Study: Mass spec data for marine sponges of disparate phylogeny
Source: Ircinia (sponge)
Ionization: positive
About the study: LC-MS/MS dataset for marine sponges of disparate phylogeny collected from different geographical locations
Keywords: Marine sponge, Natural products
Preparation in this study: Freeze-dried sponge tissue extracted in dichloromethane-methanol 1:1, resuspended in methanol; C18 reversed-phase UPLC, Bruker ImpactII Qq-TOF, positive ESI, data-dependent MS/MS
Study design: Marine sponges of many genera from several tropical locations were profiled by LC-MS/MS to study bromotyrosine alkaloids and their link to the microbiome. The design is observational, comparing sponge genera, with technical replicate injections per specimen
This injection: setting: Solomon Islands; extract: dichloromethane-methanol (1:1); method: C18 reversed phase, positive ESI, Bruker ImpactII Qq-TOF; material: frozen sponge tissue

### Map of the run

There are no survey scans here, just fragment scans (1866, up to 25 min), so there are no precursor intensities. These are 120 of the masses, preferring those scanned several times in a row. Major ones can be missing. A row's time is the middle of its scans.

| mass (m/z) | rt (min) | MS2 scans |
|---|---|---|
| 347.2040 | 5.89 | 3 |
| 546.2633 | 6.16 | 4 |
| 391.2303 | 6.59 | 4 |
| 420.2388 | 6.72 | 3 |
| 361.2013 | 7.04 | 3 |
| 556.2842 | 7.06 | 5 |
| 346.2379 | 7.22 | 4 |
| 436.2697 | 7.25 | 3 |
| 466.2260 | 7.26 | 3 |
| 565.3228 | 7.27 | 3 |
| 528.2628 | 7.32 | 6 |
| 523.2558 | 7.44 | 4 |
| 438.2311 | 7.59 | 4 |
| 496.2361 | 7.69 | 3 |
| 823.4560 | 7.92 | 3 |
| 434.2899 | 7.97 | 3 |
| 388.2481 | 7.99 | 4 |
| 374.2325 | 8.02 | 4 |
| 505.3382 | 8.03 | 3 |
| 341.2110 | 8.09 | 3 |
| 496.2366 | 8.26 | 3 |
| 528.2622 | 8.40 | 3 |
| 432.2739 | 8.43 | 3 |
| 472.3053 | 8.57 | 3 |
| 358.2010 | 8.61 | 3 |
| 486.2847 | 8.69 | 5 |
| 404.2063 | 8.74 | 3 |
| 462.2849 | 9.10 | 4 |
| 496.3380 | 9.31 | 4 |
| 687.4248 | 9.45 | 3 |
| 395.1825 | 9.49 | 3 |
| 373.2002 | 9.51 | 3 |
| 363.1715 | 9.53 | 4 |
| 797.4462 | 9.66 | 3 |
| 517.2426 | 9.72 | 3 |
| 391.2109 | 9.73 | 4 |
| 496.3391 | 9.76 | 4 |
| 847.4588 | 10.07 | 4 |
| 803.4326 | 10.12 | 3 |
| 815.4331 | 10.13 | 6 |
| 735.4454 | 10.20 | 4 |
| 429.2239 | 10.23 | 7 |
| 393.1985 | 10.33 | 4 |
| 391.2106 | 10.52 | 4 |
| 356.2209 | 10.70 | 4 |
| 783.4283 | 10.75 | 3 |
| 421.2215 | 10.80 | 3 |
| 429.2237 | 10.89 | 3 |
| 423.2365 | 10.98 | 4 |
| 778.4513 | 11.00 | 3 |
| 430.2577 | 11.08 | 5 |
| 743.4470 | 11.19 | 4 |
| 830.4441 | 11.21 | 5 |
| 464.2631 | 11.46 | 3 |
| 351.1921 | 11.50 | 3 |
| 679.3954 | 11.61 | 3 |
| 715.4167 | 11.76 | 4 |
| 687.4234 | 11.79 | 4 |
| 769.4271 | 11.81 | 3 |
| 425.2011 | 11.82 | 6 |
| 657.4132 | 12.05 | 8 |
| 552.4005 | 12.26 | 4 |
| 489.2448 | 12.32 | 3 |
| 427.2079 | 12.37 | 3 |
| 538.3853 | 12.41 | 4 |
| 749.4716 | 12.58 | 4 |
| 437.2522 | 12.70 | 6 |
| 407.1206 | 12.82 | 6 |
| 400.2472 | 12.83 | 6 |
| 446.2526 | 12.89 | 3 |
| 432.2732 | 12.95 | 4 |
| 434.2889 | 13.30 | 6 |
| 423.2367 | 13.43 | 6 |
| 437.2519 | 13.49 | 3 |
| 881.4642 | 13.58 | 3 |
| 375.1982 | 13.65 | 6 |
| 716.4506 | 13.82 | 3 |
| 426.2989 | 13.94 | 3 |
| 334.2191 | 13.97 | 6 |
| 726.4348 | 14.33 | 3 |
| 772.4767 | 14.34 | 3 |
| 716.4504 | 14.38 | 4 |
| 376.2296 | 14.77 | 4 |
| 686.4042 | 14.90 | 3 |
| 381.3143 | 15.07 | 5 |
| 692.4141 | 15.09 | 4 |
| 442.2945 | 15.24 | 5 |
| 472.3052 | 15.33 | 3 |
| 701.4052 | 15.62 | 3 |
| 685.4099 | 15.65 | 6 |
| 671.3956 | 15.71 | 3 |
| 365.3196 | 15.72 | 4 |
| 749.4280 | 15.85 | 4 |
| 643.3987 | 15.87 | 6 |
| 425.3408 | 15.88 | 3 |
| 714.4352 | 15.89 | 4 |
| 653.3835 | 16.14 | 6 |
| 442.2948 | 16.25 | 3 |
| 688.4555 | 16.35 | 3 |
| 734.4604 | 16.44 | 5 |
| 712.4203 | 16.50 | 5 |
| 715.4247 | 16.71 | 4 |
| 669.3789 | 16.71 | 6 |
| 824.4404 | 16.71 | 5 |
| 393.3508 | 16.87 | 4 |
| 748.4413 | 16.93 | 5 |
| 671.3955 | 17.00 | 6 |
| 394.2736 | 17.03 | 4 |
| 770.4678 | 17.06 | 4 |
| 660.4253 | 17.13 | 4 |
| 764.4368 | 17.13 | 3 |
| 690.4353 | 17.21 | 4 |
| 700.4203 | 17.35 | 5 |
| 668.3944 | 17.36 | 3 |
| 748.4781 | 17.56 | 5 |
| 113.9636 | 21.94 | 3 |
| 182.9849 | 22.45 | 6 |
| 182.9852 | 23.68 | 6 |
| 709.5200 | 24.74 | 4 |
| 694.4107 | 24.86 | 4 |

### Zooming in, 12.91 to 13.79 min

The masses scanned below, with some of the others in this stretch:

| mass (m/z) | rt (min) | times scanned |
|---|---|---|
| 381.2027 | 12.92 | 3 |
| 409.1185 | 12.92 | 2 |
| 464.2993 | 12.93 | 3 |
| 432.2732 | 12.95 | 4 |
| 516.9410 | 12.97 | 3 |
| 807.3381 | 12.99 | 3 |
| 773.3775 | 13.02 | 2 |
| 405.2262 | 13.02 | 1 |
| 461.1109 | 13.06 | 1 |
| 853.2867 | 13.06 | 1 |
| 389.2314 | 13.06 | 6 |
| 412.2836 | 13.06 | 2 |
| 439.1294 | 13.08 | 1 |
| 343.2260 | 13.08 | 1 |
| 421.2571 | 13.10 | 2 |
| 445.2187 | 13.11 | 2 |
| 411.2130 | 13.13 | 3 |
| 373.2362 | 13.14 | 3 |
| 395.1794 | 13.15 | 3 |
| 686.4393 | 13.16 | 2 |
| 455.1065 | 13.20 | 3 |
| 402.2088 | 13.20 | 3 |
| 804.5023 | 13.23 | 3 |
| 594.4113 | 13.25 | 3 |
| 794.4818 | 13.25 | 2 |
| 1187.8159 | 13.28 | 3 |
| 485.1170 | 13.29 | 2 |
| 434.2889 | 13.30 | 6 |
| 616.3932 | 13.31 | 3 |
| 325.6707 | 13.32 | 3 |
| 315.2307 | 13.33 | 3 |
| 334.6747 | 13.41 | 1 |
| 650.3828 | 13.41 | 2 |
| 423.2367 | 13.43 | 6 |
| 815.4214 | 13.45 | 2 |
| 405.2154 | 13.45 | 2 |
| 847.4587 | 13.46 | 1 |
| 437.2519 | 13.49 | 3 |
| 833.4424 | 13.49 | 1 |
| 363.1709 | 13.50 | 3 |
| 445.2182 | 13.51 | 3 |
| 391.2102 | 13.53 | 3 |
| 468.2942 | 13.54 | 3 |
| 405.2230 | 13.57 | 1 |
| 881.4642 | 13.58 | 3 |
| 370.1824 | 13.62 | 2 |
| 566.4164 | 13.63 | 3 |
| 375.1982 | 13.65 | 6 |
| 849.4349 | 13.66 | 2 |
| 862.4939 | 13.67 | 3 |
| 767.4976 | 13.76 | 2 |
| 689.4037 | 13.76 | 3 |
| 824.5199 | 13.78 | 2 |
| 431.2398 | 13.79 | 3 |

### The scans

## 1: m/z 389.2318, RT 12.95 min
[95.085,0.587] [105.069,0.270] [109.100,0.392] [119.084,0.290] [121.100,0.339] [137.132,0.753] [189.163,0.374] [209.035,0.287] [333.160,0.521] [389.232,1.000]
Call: C23H33O5+; most likely C23H32O5 as [M+H]+. No structure assigned. A better scan would help confirm this.
Peak formulas, by exact mass:
- 95.085: C7H11+
- 105.069: C8H9+
- 109.100: C8H13+
- 119.084: C9H11+
- 121.100: C9H13+
- 189.163: C14H21+
- 389.232: C23H33O5+ (precursor)

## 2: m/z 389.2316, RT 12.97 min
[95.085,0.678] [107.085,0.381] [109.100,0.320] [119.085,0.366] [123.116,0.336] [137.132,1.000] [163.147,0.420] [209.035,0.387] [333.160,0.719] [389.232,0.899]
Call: C23H33O5+; most likely C23H32O5 as [M+H]+. No structure assigned. A better scan would help confirm this.
Peak formulas, by exact mass:
- 95.085: C7H11+
- 107.085: C8H11+
- 109.100: C8H13+
- 119.085: C9H11+
- 123.116: C9H15+
- 163.147: C12H19+
- 389.232: C23H33O5+ (precursor)

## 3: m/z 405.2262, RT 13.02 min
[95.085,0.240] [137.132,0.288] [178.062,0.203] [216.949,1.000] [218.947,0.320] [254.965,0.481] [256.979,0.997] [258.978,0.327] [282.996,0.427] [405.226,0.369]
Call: By mass alone: 95.085 C7H11+.

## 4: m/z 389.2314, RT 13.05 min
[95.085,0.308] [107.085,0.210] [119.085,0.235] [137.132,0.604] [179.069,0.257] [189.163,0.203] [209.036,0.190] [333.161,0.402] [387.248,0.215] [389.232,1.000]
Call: C23H33O5+; most likely C23H32O5 as [M+H]+. No structure assigned. A better scan would help confirm this.
Peak formulas, by exact mass:
- 95.085: C7H11+
- 107.085: C8H11+
- 119.085: C9H11+
- 179.069: C10H11O3+
- 189.163: C14H21+
- 389.232: C23H33O5+ (precursor)

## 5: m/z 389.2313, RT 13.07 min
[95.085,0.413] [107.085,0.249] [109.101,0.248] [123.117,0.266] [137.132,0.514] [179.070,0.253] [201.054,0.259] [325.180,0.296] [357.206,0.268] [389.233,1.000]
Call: C23H33O5+; most likely C23H32O5 as [M+H]+. No structure assigned.
Peak formulas, by exact mass:
- 95.085: C7H11+
- 107.085: C8H11+
- 109.101: C8H13+
- 123.117: C9H15+
- 179.070: C10H11O3+
- 201.054: C12H9O3+
- 325.180: C21H25O3+
- 357.206: C22H29O4+ (CH4O lost)
- 389.233: C23H33O5+ (precursor)

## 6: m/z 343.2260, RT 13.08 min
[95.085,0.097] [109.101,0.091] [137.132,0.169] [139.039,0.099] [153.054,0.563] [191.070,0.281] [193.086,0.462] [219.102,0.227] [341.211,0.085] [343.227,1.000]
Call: Composition C22H31O3+; not identified further.
Peak formulas, by exact mass:
- 95.085: C7H11+
- 109.101: C8H13+
- 139.039: C7H7O3+
- 153.054: C8H9O3+
- 191.070: C11H11O3+
- 193.086: C11H13O3+
- 219.102: C13H15O3+
- 343.227: C22H31O3+ (precursor)

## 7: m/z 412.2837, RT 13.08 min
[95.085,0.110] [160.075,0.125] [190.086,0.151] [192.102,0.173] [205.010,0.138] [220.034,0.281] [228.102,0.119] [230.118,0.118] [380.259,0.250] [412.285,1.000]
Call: Ion formula probably C26H38NO3+.
Peak formulas, by exact mass:
- 95.085: C7H11+
- 160.075: C10H10NO+
- 190.086: C11H12NO2+
- 192.102: C11H14NO2+
- 228.102: C14H14NO2+
- 230.118: C14H16NO2+
- 380.259: C25H34NO2+ (CH4O lost)
- 412.285: C26H38NO3+ (precursor)

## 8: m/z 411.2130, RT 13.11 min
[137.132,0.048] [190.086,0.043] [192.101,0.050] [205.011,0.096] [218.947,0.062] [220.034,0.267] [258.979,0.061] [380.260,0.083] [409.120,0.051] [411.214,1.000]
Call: C23H32NaO5+; most likely C23H32O5 as [M+Na]+. No structure assigned.

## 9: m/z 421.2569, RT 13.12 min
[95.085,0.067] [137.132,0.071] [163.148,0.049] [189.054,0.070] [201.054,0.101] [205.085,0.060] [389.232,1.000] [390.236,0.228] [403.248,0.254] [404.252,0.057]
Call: Ion formula probably C24H37O6+.
Peak formulas, by exact mass:
- 95.085: C7H11+
- 163.148: C12H19+
- 189.054: C11H9O3+
- 201.054: C12H9O3+
- 205.085: C12H13O3+
- 389.232: C23H33O5+ (CH4O lost)
- 403.248: C24H35O5+ (H2O lost)

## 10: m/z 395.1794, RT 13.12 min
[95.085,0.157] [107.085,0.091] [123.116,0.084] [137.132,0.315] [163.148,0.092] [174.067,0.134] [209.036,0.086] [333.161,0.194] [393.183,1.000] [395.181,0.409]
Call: By mass alone: 163.148 C12H19+, 123.116 C9H15+, 107.085 C8H11+, 95.085 C7H11+.

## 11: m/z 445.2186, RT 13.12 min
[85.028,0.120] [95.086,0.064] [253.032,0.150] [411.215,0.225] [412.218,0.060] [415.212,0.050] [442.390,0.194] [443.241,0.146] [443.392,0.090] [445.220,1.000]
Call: Ion formula probably C23H34NaO7+.

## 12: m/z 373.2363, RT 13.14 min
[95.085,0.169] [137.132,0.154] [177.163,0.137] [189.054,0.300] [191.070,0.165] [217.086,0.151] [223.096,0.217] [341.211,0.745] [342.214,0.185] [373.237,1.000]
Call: Formula candidates: C23H33O4+, score 0.77. Under C23H33O4+: fragment formulas: 341.211 C22H29O3+, 223.096 C12H15O4+, 217.086 C13H13O3+, 191.070 C11H11O3+, 189.054 C11H9O3+, 95.085 C7H11+. Losses from the precursor: CH4O to 341.211.

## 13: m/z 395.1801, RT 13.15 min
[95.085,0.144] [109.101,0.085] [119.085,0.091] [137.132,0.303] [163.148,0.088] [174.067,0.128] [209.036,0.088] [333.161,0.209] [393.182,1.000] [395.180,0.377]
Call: By mass alone: 163.148 C12H19+, 109.101 C8H13+, 95.085 C7H11+.

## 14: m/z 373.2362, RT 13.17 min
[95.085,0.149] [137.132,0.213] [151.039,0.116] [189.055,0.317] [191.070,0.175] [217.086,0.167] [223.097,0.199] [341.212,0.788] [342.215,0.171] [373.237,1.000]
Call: Formula candidates: C23H33O4+, score 0.68. Under C23H33O4+: assigned product ions: 341.212 C22H29O3+, 223.097 C12H15O4+, 217.086 C13H13O3+, 191.070 C11H11O3+, 189.055 C11H9O3+, 151.039 C8H7O3+, 95.085 C7H11+.

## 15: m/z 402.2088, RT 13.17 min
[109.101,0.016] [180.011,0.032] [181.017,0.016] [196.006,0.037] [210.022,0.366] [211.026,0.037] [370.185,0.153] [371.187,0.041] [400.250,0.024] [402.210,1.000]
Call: Formula candidates: C23H32NO3S+, score 0.44.

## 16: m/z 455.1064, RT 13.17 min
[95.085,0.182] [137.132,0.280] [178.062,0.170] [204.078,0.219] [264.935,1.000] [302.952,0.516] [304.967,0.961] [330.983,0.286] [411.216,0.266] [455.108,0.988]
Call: Formula candidates: C20H24O10P+, score 0.09. By mass alone: 95.085 C7H11+.

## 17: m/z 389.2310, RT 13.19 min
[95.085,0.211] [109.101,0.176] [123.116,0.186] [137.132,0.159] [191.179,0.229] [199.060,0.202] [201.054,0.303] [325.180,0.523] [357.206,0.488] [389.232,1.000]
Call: C23H33O5+; most likely C23H32O5 as [M+H]+. No structure assigned.
Peak formulas, by exact mass:
- 95.085: C7H11+
- 109.101: C8H13+
- 123.116: C9H15+
- 191.179: C14H23+
- 199.060: C9H11O5+
- 201.054: C12H9O3+
- 325.180: C21H25O3+
- 357.206: C22H29O4+ (CH4O lost)
- 389.232: C23H33O5+ (precursor)

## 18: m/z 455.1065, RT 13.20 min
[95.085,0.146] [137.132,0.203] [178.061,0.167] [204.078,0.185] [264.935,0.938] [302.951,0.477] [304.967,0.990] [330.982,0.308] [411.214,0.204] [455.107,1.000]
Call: Formula candidates: C15H24N2O12P+, score 0.25; C14H23N4O11S+, score 0.16; C20H24O10P+, score 0.11. By mass alone: 95.085 C7H11+.

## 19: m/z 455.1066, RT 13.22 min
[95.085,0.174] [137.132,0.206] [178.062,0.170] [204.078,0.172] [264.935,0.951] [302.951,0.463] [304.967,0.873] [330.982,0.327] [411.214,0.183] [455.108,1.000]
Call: Formula candidates: C15H24N2O12P+, score 0.12; C20H24O10P+, score 0.11; C22H24BrN4O2+, score 0.10. By mass alone: 95.085 C7H11+.

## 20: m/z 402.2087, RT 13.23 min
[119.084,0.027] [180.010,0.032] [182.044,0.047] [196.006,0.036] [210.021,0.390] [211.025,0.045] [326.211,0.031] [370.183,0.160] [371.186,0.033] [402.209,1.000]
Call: Formula candidates: C23H32NO3S+, score 0.30. Losses from the precursor: CH4O to 370.183.

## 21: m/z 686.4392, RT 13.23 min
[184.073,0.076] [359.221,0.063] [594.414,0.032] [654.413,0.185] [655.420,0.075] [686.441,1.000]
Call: Formula candidates: C36H65NO9P+, score 0.15. Losses from the precursor: CH4O to 654.413.

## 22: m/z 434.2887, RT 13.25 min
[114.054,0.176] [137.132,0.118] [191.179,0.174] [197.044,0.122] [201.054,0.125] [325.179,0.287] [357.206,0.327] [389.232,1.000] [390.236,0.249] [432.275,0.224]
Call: Losses from the precursor: C2H7N to 389.232. By mass alone: 114.054 C5H8NO2+.

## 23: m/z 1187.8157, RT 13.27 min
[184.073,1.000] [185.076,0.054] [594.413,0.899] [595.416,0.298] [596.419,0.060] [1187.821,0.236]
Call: Composition C60H121N2O16P2+; not identified further. Another ion of the same compound would help confirm this.

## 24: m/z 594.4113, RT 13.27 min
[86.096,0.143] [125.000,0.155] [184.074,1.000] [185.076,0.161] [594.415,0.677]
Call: C30H61NO8P+; most likely C30H60NO8P as [M+H]+. No structure assigned.
Peak formulas, by exact mass:
- 86.096: C5H12N+
- 125.000: C2H6O4P+
- 594.415: C30H61NO8P+ (precursor)

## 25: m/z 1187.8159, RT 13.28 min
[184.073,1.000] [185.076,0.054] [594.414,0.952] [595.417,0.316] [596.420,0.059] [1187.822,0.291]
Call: Appears at about the same time as scan 24, and together they fit one molecule, C30H60NO8P, as [M+H]+ there and [2M+H]+ here. The ion is then C60H121N2O16P2+.

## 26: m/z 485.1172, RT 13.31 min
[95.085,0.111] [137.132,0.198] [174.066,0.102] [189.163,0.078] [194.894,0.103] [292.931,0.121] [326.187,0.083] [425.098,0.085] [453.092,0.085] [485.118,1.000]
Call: Losses from the precursor: CH4O to 453.092, C2H4O2 to 425.098.

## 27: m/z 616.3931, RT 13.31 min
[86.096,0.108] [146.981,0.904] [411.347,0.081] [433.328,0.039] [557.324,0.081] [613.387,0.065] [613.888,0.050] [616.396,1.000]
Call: Comes out with scan 24, and the two masses fit one molecule, C30H60NO8P, as [M+H]+ there and [M+Na]+ here. So this ion is probably C30H60NNaO8P+.
Peak formulas, by exact mass:
- 86.096: C5H12N+
- 146.981: C2H5NaO4P+
- 411.347: C25H47O4+
- 557.324: C27H51NaO8P+ (C3H9N lost)
- 616.396: C30H60NNaO8P+ (precursor)

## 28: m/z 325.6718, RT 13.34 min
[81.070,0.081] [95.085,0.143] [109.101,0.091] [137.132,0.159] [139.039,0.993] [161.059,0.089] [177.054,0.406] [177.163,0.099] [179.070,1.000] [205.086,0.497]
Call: By mass alone: 109.101 C8H13+, 81.070 C6H9+.

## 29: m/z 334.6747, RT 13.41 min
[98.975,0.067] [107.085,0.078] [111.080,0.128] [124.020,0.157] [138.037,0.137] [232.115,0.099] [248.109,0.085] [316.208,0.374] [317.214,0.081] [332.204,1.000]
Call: By mass alone: 107.085 C8H11+.

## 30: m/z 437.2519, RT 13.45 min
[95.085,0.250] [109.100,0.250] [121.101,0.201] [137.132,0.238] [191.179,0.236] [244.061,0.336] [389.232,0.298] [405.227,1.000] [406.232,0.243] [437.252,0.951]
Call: Losses from the precursor: CH4O to 405.227. By mass alone: 121.101 C9H13+, 109.100 C8H13+, 95.085 C7H11+.

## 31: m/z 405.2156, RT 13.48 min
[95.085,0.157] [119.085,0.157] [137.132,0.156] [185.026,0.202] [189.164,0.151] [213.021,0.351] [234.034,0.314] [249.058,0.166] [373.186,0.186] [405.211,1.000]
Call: By mass alone: 119.085 C9H11+, 95.085 C7H11+.

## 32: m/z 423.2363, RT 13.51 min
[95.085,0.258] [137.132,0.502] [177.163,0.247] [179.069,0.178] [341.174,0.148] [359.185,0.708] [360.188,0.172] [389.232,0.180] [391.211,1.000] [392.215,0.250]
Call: Ion formula probably C23H35O7+.
Peak formulas, by exact mass:
- 95.085: C7H11+
- 179.069: C10H11O3+
- 341.174: C21H25O4+
- 359.185: C21H27O5+
- 391.211: C22H31O6+ (CH4O lost)

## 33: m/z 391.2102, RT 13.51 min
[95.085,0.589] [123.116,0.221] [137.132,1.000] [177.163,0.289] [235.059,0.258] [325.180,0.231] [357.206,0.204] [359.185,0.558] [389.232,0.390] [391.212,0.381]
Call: C22H31O6+; most likely C22H30O6 as [M+H]+. No structure assigned.
Peak formulas, by exact mass:
- 95.085: C7H11+
- 123.116: C9H15+
- 235.059: C12H11O5+
- 325.180: C21H25O3+
- 359.185: C21H27O5+ (CH4O lost)
- 391.212: C22H31O6+ (precursor)

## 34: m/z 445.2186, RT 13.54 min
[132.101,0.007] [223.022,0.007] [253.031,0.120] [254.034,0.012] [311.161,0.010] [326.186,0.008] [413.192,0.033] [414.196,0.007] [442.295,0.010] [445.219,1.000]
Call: C23H34NaO7+; most likely C23H34O7 as [M+Na]+. No structure assigned.
Peak formulas, by exact mass:
- 253.031: C9H10NaO7+
- 413.192: C22H30NaO6+ (CH4O lost)
- 445.219: C23H34NaO7+ (precursor)

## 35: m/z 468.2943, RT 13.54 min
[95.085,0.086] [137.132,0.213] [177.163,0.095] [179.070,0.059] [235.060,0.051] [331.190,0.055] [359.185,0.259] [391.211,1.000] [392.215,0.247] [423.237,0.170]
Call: Losses from the precursor: C2H7N to 423.237. By mass alone: 95.085 C7H11+.

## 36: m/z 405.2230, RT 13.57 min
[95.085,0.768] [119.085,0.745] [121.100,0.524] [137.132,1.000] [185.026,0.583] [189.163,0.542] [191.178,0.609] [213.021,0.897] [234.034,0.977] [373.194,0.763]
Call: Losses from the precursor: CH4O to 373.194. By mass alone: 121.100 C9H13+, 95.085 C7H11+.

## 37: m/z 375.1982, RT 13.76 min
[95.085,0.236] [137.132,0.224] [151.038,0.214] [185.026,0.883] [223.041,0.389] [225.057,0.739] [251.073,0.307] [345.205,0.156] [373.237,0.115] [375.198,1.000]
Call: Likely calcium adduct ion: CaC18H36O3Cl+.

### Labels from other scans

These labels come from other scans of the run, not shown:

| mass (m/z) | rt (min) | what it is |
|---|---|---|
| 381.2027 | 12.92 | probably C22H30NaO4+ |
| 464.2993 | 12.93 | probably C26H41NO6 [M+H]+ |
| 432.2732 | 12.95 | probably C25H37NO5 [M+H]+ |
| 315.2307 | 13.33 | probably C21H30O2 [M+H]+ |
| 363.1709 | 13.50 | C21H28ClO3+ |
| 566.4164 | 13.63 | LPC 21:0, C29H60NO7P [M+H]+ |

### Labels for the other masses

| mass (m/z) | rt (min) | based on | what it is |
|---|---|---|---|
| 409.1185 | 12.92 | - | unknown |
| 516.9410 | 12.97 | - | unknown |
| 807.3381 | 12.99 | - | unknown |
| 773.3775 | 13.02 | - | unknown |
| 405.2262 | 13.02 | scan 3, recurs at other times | unknown (perhaps background, or a peak's tail) |
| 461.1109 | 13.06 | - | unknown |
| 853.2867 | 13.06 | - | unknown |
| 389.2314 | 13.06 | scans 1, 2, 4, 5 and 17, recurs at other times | probably C23H32O5 [M+H]+ (perhaps background, or a peak's tail) |
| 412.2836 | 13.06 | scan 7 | tentatively C26H38NO3+ |
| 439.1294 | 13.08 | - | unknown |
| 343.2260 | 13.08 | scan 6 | C22H31O3+ |
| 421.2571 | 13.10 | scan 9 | tentatively C24H37O6+ |
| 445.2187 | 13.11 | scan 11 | tentatively C23H34NaO7+ |
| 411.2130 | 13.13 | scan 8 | probably C23H32O5 [M+Na]+ |
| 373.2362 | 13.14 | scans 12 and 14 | unknown |
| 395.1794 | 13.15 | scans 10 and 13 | unknown |
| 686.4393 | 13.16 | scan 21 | unknown |
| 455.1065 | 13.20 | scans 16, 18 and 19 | unknown |
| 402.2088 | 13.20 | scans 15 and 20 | unknown |
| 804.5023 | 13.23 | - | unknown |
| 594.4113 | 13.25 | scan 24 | probably C30H60NO8P [M+H]+ |
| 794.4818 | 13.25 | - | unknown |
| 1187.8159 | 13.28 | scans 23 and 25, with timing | probably [2M+H]+ of the molecule that gives 594.4113 (C30H60NO8P) |
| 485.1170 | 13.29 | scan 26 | unknown |
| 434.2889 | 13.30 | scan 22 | unknown |
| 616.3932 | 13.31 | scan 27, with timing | probably [M+Na]+ of the molecule that gives 594.4113 (C30H60NO8P) |
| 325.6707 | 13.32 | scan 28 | unknown |
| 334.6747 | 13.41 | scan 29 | unknown |
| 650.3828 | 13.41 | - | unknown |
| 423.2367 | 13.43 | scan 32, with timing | probably [M+H]+ of the molecule that gives 445.2182 (C23H34O7) |
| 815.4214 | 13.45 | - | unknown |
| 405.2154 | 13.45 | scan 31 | unknown |
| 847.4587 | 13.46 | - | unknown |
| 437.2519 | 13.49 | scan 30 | unknown |
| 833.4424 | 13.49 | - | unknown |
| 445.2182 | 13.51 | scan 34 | probably C23H34O7 [M+Na]+ |
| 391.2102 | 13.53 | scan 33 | probably C22H30O6 [M+H]+ |
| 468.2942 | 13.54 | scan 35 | unknown |
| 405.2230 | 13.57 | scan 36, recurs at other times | unknown (perhaps background, or a peak's tail) |
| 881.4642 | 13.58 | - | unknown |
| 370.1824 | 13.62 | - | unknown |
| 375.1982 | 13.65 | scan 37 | probably a calcium adduct ion |
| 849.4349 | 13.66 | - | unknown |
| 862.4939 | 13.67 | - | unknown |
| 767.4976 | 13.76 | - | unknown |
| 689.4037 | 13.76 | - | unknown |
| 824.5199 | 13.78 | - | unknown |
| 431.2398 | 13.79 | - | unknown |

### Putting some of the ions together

- At 13.25 min, 3 masses probably come from one molecule, C30H60NO8P: 594.4113 [M+H]+, 616.3932 [M+Na]+ and 1187.8159 [2M+H]+.
- At 13.51 min, 2 masses probably come from one molecule, C23H34O7: 445.2182 [M+Na]+ and 423.2367 [M+H]+.